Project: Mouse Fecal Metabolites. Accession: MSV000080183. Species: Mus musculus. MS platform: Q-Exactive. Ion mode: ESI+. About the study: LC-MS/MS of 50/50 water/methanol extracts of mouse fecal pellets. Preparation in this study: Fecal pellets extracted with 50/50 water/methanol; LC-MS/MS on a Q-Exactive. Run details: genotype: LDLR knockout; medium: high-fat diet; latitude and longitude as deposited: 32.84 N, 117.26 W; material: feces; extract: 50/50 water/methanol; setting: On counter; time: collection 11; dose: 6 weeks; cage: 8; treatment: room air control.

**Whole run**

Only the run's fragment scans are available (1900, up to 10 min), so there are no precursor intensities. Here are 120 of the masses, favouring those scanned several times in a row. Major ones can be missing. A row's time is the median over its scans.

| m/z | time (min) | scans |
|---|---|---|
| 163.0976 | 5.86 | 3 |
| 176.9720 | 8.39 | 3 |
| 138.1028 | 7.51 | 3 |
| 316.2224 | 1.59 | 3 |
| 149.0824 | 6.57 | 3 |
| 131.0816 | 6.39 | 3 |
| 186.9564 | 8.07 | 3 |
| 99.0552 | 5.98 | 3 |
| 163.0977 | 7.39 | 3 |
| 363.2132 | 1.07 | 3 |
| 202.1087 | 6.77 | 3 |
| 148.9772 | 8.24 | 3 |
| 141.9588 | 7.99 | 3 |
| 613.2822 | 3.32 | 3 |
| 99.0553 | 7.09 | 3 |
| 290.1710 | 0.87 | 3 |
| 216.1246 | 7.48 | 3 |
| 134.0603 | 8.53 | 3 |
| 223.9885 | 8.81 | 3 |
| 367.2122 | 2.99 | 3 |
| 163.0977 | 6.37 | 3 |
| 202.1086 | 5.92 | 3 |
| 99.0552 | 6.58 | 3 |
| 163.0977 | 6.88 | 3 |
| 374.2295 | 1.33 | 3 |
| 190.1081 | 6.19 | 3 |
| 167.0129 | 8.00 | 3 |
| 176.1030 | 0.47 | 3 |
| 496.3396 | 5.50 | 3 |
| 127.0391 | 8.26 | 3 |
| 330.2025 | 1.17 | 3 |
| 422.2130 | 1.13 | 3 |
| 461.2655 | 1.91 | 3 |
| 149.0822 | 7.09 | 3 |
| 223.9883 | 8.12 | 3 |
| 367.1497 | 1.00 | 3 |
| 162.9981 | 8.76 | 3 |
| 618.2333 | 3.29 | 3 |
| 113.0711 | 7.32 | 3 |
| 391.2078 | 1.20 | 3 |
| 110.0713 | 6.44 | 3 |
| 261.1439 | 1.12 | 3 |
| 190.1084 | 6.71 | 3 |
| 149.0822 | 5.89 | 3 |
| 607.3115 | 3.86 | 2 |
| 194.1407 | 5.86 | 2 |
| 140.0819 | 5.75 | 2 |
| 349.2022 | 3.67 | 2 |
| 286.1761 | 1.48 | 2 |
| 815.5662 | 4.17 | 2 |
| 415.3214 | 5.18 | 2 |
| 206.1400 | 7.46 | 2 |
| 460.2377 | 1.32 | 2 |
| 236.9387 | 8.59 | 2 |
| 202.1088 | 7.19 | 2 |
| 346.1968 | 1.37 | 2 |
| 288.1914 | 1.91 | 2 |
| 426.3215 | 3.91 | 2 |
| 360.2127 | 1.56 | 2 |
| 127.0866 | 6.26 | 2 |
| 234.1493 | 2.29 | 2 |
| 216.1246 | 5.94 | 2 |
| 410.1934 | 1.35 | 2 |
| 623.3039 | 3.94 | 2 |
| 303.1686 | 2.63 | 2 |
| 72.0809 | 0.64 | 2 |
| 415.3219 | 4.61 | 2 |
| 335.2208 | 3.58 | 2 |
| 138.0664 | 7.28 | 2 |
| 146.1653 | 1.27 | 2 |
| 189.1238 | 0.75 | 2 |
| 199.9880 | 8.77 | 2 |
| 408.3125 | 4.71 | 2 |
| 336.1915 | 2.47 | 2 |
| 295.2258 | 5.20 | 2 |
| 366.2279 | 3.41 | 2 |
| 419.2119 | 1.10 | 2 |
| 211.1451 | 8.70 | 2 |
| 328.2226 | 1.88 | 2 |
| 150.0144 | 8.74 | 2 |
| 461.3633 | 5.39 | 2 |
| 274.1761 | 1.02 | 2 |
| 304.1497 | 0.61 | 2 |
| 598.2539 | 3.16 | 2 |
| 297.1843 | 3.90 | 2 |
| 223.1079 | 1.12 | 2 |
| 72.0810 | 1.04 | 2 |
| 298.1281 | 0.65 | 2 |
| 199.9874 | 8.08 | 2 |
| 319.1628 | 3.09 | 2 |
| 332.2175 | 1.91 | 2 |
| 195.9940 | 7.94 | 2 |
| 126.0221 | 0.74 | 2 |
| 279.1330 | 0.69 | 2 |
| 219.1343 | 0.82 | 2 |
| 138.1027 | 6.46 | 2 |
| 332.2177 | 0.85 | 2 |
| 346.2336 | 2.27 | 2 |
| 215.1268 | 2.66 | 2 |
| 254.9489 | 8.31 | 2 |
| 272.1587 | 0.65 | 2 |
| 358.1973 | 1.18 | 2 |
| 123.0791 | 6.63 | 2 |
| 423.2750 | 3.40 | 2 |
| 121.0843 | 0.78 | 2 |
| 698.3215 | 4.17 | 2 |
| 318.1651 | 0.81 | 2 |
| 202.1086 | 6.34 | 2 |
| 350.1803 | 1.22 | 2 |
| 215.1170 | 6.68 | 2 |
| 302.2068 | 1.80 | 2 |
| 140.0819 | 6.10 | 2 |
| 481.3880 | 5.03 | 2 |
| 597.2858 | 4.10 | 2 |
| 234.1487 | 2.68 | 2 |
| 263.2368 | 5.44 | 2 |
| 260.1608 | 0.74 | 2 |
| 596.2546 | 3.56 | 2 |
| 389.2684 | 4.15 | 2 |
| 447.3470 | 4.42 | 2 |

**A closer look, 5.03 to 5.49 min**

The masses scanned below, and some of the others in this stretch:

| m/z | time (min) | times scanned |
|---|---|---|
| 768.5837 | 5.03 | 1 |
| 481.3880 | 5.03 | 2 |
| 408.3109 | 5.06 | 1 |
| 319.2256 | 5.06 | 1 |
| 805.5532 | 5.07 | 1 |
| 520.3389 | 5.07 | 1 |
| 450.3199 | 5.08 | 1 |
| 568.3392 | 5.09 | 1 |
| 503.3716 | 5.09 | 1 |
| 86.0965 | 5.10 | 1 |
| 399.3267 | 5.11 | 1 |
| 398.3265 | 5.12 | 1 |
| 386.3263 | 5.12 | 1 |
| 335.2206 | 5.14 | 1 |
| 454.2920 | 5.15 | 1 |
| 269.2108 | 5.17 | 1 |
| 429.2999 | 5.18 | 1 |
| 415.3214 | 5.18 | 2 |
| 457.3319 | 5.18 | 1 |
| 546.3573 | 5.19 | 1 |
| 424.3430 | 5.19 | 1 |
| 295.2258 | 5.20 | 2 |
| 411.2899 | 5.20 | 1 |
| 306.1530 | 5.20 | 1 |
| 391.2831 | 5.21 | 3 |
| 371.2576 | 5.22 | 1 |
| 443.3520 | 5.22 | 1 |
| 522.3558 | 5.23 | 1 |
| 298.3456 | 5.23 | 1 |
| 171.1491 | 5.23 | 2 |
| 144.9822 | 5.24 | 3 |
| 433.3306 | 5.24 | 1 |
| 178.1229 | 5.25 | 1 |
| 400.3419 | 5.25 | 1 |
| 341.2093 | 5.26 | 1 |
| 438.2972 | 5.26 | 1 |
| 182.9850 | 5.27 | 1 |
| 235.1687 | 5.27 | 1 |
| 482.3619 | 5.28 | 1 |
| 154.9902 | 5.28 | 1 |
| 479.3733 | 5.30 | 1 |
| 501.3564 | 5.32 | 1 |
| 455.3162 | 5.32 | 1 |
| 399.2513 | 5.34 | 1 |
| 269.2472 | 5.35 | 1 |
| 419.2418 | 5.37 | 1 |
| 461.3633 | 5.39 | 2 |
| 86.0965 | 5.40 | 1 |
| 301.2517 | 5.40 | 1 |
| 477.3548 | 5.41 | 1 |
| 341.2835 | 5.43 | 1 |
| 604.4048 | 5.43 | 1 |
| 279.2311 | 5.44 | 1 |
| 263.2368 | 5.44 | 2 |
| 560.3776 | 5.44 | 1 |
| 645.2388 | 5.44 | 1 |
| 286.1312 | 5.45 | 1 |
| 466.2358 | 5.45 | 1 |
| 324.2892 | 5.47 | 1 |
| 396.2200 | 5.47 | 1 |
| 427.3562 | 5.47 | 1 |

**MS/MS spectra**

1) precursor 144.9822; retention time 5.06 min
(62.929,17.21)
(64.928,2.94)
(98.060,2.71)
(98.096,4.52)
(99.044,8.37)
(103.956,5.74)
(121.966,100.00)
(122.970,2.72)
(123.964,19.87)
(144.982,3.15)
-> Reads as inorganic or metal-containing ion.

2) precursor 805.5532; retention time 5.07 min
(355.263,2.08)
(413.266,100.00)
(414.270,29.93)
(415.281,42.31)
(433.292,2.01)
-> Best ion formula, uncertain: C48H78NaO8+. Another ion of the same compound would help confirm this.

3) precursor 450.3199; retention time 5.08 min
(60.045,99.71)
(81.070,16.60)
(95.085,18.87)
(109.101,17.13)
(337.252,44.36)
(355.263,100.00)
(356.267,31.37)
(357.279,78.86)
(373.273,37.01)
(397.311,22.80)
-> Best ion formula, uncertain: C26H44NO5+.
Annotated peaks:
81.070 = C6H9+
95.085 = C7H11+
109.101 = C8H13+
337.252 = C24H33O+
355.263 = C24H35O2+
357.279 = C24H37O2+ (C2H7NO3 lost)
373.273 = C24H37O3+ (C2H7NO2 lost)

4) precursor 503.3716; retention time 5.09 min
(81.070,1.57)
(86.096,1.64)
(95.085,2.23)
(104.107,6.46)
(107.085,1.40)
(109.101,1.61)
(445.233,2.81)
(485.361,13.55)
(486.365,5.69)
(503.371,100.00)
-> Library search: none. Candidate ion formulas, none certain: C26H51N2O7+, score 0.15. Precursor loses H2O to 485.361. Small ions: 109.101 C8H13+, 107.085 C8H11+, 104.107 C5H14NO+, 95.085 C7H11+, 86.096 C5H12N+, 81.070 C6H9+.

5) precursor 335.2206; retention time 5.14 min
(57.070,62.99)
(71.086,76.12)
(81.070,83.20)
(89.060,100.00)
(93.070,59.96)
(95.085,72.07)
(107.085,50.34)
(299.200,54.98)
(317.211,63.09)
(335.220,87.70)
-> Ion formula C20H31O4+; adduct and structure open. A better scan would help confirm this.
Annotated peaks:
57.070 = C4H9+
71.086 = C5H11+
81.070 = C6H9+
93.070 = C7H9+
95.085 = C7H11+
107.085 = C8H11+
299.200 = C20H27O2+ (2 H2O lost)
317.211 = C20H29O3+ (H2O lost)
335.220 = C20H31O4+ precursor
Candidates for C20H30O4 [M+H]+, with the chance of each:
CC1(C(=O)O)CCCC2(C)C3CC4OC(C)(C)C4(O)C=C3CCC12 (0.06)
CC(C)C1=CC23CCC4C(C)(C(=O)O)CCCC4(C)C2CC1OO3 (0.03)
9,13-Epidioxy-8(14)-abieten-18-oic acid, CC(C)C12C=C3CCC4C(C)(C(=O)O)CCCC4(C)C3(CC1)OO2 (0.03)
not listed (0.88)

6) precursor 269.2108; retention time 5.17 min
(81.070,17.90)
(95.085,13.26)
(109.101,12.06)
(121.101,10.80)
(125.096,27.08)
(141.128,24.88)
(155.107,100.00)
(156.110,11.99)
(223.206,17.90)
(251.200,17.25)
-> A weak lead: FA 16:2;O, C16H28O3, [M+H]+.
Annotated peaks:
81.070 = C6H9+
95.085 = C7H11+
109.101 = C8H13+
121.101 = C9H13+
125.096 = C8H13O+
141.128 = C9H17O+
155.107 = C9H15O2+
223.206 = C15H27O+ (CH2O2 lost)
251.200 = C16H27O2+ (H2O lost)

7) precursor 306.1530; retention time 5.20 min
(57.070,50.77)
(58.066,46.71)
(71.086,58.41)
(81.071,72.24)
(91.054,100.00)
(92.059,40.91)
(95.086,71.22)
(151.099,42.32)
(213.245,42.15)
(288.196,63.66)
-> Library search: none. Candidate ion formulas, none certain: C13H24NO7+, score 0.19; C17H24NO2S+, score 0.09. Small ions: 95.086 C7H11+, 91.054 C7H7+, 81.071 C6H9+, 71.086 C5H11+, 58.066 C3H8N+, 57.070 C4H9+.

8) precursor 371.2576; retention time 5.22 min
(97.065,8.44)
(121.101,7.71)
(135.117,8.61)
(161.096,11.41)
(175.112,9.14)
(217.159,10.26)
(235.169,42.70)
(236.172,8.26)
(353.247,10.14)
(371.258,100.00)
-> [M+H]+ of C24H34O3, probably 3-oxochola-4,6-dien-24-oate, CC(CCC(=O)O)C1CCC2C3C=CC4=CC(=O)CCC4(C)C3CCC12C.
Annotated peaks:
97.065 = C6H9O+
121.101 = C9H13+
135.117 = C10H15+
161.096 = C11H13O+
175.112 = C12H15O+
217.159 = C15H21O+
235.169 = C15H23O2+
353.247 = C24H33O2+ (H2O lost)
371.258 = C24H35O3+ precursor
Candidates for C24H34O3 [M+H]+, with the chance of each:
3-oxochola-4,6-dien-24-oate, CC(CCC(=O)O)C1CCC2C3C=CC4=CC(=O)CCC4(C)C3CCC12C (0.86)
C=CCC1CC2=CC(=O)CCC2(C)C2CCC3(C)C(CC(=O)O)CCC3C12 (0.03)
not listed (0.11)

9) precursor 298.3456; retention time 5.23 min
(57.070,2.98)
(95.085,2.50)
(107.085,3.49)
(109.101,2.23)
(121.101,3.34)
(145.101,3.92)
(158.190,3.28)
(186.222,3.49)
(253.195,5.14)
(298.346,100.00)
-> Ion formula C20H44N+; adduct and structure open.

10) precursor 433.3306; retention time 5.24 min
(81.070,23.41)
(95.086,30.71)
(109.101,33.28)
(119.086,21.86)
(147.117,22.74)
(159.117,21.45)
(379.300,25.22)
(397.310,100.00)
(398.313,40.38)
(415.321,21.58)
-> Ion formula C27H45O4+; adduct and structure open.
Annotated peaks:
81.070 = C6H9+
95.086 = C7H11+
109.101 = C8H13+
119.086 = C9H11+
147.117 = C11H15+
159.117 = C12H15+
379.300 = C27H39O+ (3 H2O lost)
397.310 = C27H41O2+ (2 H2O lost)
415.321 = C27H43O3+ (H2O lost)
Candidates, with the chance of each:
3beta,4beta-dihydroxycholest-5-en-26-oate, CC(CCCC(C)C1CCC2C3CC=C4C(O)C(O)CCC4(C)C3CCC12C)C(=O)O as [M+H]+ (0.05)
trihydroxycholestanoic acid, CC(CCCC(C)C1CCC2C3C(O)CC4CC(O)CCC4(C)C3CC(O)C12C)C(=O)O as [M+H-H2O]+ (0.04)
CC(CCCC(C)C1CC(O)C2C3C(O)CC4CC(O)CCC4(C)C3CCC12C)C(=O)O as [M+H-H2O]+ (0.03)
CC(CCCC(C)C1C(O)CC2C3C(O)CC4CC(O)CCC4(C)C3CCC21C)C(=O)O as [M+H-H2O]+ (0.03)
not listed (0.85)

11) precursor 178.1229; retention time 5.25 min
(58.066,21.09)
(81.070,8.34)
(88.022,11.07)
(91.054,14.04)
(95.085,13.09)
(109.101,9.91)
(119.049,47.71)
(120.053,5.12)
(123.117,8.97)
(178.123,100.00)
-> Likely formula C11H16NO ([M]+, ion C11H16NO+).
Annotated peaks:
58.066 = C3H8N+
81.070 = C6H9+ (C5H7NO lost)
91.054 = C7H7+ (C4H9NO lost)
95.085 = C7H11+ (C4H5NO lost)
109.101 = C8H13+ (C3H3NO lost)
119.049 = C8H7O+ (C3H9N lost)
123.117 = C9H15+ (C2HNO lost)
178.123 = C11H16NO+ precursor
Candidates for C11H16NO [M]+, with the chance of each:
(2-formylphenyl)methyl-trimethylazanium, C[N+](C)(C)Cc1ccccc1C=O (0.35)
trimethyl(phenacyl)azanium, C[N+](C)(C)CC(=O)c1ccccc1 (0.14)
(3-formylphenyl)methyl-trimethylazanium, C[N+](C)(C)Cc1cccc(C=O)c1 (0.12)
(4-formylphenyl)methyl-trimethylazanium, C[N+](C)(C)Cc1ccc(C=O)cc1 (0.10)
not listed (0.29)

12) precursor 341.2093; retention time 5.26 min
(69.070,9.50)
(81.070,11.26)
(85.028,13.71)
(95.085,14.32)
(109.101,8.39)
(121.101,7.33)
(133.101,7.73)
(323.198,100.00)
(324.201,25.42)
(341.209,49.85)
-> Likely formula C20H30O3 ([M+Na]+, ion C20H30NaO3+). A better scan would help confirm this.
Annotated peaks:
69.070 = C5H9+
81.070 = C6H9+
85.028 = C4H5O2+
95.085 = C7H11+
109.101 = C8H13+
121.101 = C9H13+
133.101 = C10H13+
323.198 = C20H28NaO2+ (H2O lost)
341.209 = C20H30NaO3+ precursor

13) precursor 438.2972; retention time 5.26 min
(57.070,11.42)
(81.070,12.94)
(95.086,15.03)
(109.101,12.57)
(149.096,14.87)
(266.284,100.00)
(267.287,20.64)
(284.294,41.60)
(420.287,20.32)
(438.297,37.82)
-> Likely the lipid LPE O-16:1 (C21H44NO6P, [M+H]+).
Annotated peaks:
57.070 = C4H9+
81.070 = C6H9+
95.086 = C7H11+
109.101 = C8H13+
149.096 = C10H13O+
266.284 = C18H36N+
284.294 = C18H38NO+
420.287 = C21H43NO5P+ (H2O lost)
438.297 = C21H45NO6P+ precursor

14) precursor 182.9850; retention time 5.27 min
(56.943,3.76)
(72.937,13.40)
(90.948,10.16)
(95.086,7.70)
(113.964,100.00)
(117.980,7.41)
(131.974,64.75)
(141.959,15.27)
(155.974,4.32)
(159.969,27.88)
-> Reads as inorganic or metal-containing ion.

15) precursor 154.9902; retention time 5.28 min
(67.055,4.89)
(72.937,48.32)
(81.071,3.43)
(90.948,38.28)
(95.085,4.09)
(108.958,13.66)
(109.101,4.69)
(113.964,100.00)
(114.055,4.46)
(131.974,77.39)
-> Reads as inorganic or metal-containing ion.

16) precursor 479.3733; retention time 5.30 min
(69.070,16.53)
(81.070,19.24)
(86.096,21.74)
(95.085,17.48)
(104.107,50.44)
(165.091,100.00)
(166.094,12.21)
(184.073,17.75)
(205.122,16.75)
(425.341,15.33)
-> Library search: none. No formula scored well. Precursor loses 3 H2O to 425.341. Small ions: 104.107 C5H14NO+, 95.085 C7H11+, 86.096 C5H12N+, 81.070 C6H9+, 69.070 C5H9+.

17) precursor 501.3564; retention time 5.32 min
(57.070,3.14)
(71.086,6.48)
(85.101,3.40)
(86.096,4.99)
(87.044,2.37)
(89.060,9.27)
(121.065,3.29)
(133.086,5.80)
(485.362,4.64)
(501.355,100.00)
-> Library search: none. No formula scored well. Small ions: 89.060 C4H9O2+, 87.044 C4H7O2+, 86.096 C5H12N+, 85.101 C6H13+, 71.086 C5H11+, 57.070 C4H9+.

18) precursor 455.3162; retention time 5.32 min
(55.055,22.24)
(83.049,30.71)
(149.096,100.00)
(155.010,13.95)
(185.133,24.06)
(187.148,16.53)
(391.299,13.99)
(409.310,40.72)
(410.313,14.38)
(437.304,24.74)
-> Likely formula C29H42O4 ([M+H]+, ion C29H43O4+).
Annotated peaks:
55.055 = C4H7+
83.049 = C5H7O+
149.096 = C10H13O+
185.133 = C14H17+
187.148 = C14H19+
391.299 = C28H39O+ (CH2O2 + H2O lost)
409.310 = C28H41O2+ (CH2O2 lost)
437.304 = C29H41O3+ (H2O lost)

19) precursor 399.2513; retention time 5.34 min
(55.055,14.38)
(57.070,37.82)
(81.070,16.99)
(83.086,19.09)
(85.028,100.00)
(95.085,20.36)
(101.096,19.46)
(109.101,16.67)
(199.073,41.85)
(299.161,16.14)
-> [M+H]+ of C18H39O7P, probably Tri(butoxyethyl)phosphate, CCCCOCCOP(=O)(OCCOCCCC)OCCOCCCC.
Annotated peaks:
55.055 = C4H7+
57.070 = C4H9+ (*CCCC)
81.070 = C6H9+
83.086 = C6H11+
85.028 = C4H5O2+
95.085 = C7H11+
101.096 = C6H13O+ (*CCOCCCC)
109.101 = C8H13+
199.073 = C6H16O5P+
299.161 = C12H28O6P+ (*OP(=O)(OCCOCCCC)OCCOCCCC)
Candidates for C18H39O7P [M+H]+, with the chance of each:
Tri(butoxyethyl)phosphate, CCCCOCCOP(=O)(OCCOCCCC)OCCOCCCC (0.85)
not listed (0.15)

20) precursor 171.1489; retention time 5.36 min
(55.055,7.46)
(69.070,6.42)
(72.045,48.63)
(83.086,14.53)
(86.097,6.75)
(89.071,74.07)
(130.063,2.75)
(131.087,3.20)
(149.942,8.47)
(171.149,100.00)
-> Likely formula C9H18N2O ([M+H]+, ion C9H19N2O+).
Annotated peaks:
55.055 = C4H7+
69.070 = C5H9+
72.045 = C3H6NO+ (C6H13N lost)
83.086 = C6H11+ (C3H8N2O lost)
86.097 = C5H12N+ (C4H7NO lost)
89.071 = C3H9N2O+ (C6H10 lost)
171.149 = C9H19N2O+ precursor
Candidates for C9H18N2O [M+H]+, with the chance of each:
3-Cyclohexyl-1,1-dimethylurea, CN(C)C(=O)NC1CCCCC1 (0.16)
not listed (0.84)

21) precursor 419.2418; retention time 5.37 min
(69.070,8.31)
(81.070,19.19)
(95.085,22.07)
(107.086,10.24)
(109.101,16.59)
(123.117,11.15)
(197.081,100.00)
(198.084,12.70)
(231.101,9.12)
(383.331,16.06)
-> Likely formula C24H34O6 ([M+H]+, ion C24H35O6+).
Annotated peaks:
69.070 = C5H9+
81.070 = C6H9+
95.085 = C7H11+
107.086 = C8H11+
109.101 = C8H13+
123.117 = C9H15+
197.081 = C10H13O4+
231.101 = C14H15O3+

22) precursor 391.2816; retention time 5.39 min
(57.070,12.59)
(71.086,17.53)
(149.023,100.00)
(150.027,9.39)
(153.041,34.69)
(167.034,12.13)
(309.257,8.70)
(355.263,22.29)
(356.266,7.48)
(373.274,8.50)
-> Likely formula C24H38O4 ([M+H]+, ion C24H39O4+). A better scan would help confirm this.
Annotated peaks:
57.070 = C4H9+
71.086 = C5H11+
149.023 = C8H5O3+
167.034 = C8H7O4+
309.257 = C23H33+
355.263 = C24H35O2+ (2 H2O lost)
373.274 = C24H37O3+ (H2O lost)
Candidates for C24H38O4 [M+H]+, with the chance of each:
12-Ketolithocholic acid, CC(CCC(=O)O)C1CCC2C3CCC4CC(O)CCC4(C)C3CC(=O)C12C (0.20)
3alpha,7beta-Dihydroxy-5beta-chol-22-en-24-oic Acid, CC(C=CC(=O)O)C1CCC2C3C(O)CC4CC(O)CCC4(C)C3CCC12C (0.10)
3beta-Hydroxy-11-oxo-5beta-cholan-24-oic Acid, CC(CCC(=O)O)C1CCC2C3CCC4CC(O)CCC4(C)C3C(=O)CC12C (0.08)
CC(CCC(=O)O)C1CCC2C3CC(=O)C4CC(O)CCC4(C)C3CCC12C (0.07)
CC1CCC(=O)OC2CC3C4C(O)CC5CC(O)CCC5(C)C4CCC3(C)C12 (0.04)
not listed (0.51)

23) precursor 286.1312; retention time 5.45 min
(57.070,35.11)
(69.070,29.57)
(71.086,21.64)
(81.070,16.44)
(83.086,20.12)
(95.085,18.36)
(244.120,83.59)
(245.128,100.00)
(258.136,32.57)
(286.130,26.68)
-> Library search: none. Candidate ion formulas, none certain: C13H21ClN3O2+, score 0.14. Precursor loses CO to 258.136, C2H2O to 244.120. Small ions: 95.085 C7H11+, 83.086 C6H11+, 81.070 C6H9+, 71.086 C5H11+, 69.070 C5H9+, 57.070 C4H9+.

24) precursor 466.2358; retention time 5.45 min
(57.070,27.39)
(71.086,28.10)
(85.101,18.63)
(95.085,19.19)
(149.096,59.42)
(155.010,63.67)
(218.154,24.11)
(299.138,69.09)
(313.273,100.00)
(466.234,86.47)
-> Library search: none. Candidate ion formulas, none certain: C24H37NO6P+, score 0.19. Small ions: 95.085 C7H11+, 85.101 C6H13+, 71.086 C5H11+, 57.070 C4H9+.

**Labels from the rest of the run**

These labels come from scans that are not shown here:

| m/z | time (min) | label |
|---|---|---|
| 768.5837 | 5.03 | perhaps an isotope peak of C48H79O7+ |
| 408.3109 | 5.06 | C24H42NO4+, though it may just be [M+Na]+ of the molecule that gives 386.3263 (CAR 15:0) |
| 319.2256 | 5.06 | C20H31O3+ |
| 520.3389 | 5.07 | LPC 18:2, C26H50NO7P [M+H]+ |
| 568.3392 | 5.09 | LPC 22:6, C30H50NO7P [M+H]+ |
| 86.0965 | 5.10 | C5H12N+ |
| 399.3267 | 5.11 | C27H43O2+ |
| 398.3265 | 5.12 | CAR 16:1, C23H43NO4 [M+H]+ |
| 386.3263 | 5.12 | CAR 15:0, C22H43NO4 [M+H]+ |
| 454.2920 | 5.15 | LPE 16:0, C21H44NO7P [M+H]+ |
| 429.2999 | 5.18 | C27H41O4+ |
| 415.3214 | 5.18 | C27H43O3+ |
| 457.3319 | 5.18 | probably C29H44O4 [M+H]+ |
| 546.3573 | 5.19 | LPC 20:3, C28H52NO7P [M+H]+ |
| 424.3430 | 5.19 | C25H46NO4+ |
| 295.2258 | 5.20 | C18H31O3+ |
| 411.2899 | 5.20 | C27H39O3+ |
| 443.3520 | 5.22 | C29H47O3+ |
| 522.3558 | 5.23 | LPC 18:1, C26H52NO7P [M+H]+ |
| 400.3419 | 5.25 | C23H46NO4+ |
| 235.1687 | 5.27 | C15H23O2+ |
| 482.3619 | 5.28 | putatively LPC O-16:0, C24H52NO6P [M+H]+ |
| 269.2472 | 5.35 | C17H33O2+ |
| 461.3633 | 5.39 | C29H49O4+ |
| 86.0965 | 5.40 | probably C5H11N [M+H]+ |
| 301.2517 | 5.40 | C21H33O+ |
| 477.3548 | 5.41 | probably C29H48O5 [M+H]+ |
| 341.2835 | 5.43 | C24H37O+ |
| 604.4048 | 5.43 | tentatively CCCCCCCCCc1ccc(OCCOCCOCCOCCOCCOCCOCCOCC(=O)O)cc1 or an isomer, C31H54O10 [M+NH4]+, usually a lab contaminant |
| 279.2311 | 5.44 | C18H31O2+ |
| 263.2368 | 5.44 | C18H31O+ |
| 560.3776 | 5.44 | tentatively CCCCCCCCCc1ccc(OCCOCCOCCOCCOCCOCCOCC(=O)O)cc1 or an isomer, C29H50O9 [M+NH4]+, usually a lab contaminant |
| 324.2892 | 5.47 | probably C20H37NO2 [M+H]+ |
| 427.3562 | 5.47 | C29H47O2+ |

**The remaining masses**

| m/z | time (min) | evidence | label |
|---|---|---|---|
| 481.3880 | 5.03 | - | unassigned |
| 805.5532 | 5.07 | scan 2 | tentatively C48H78NaO8+ |
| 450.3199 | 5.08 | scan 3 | tentatively C26H44NO5+ |
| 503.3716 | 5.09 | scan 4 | unassigned |
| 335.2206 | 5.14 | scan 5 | probably C20H31O4+ |
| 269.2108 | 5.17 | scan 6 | tentatively FA 16:2;O, C16H28O3 [M+H]+ |
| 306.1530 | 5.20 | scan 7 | unassigned |
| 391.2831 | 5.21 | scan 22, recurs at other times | probably C24H38O4 [M+H]+ (perhaps background, or a peak's tail) |
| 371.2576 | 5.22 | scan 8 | likely 3-oxochola-4,6-dien-24-oate, C24H34O3 [M+H]+ |
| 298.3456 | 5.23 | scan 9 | probably C20H44N+ |
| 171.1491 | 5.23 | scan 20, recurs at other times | probably C9H18N2O [M+H]+ (perhaps background, or a peak's tail) |
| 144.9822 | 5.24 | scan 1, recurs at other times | probably an inorganic or metal-containing ion (perhaps background, or a peak's tail) |
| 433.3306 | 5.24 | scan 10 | C27H45O4+ |
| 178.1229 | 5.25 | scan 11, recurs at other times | probably C11H16NO [M]+ (perhaps background, or a peak's tail) |
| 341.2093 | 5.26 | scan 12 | probably C20H30O3 [M+Na]+ |
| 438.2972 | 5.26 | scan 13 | likely LPE O-16:1, C21H44NO6P [M+H]+ |
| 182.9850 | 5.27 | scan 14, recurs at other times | probably an inorganic or metal-containing ion (perhaps background, or a peak's tail) |
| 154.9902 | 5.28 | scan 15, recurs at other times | probably an inorganic or metal-containing ion (perhaps background, or a peak's tail) |
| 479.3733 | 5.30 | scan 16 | unassigned |
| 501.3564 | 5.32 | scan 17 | unassigned |
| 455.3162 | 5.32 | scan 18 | probably C29H42O4 [M+H]+ |
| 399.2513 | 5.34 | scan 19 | likely Tri(butoxyethyl)phosphate, C18H39O7P [M+H]+, usually a lab contaminant |
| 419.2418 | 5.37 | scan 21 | probably C24H34O6 [M+H]+ |
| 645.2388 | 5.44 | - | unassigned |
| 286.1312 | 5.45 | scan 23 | unassigned |
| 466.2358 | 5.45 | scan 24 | unassigned |
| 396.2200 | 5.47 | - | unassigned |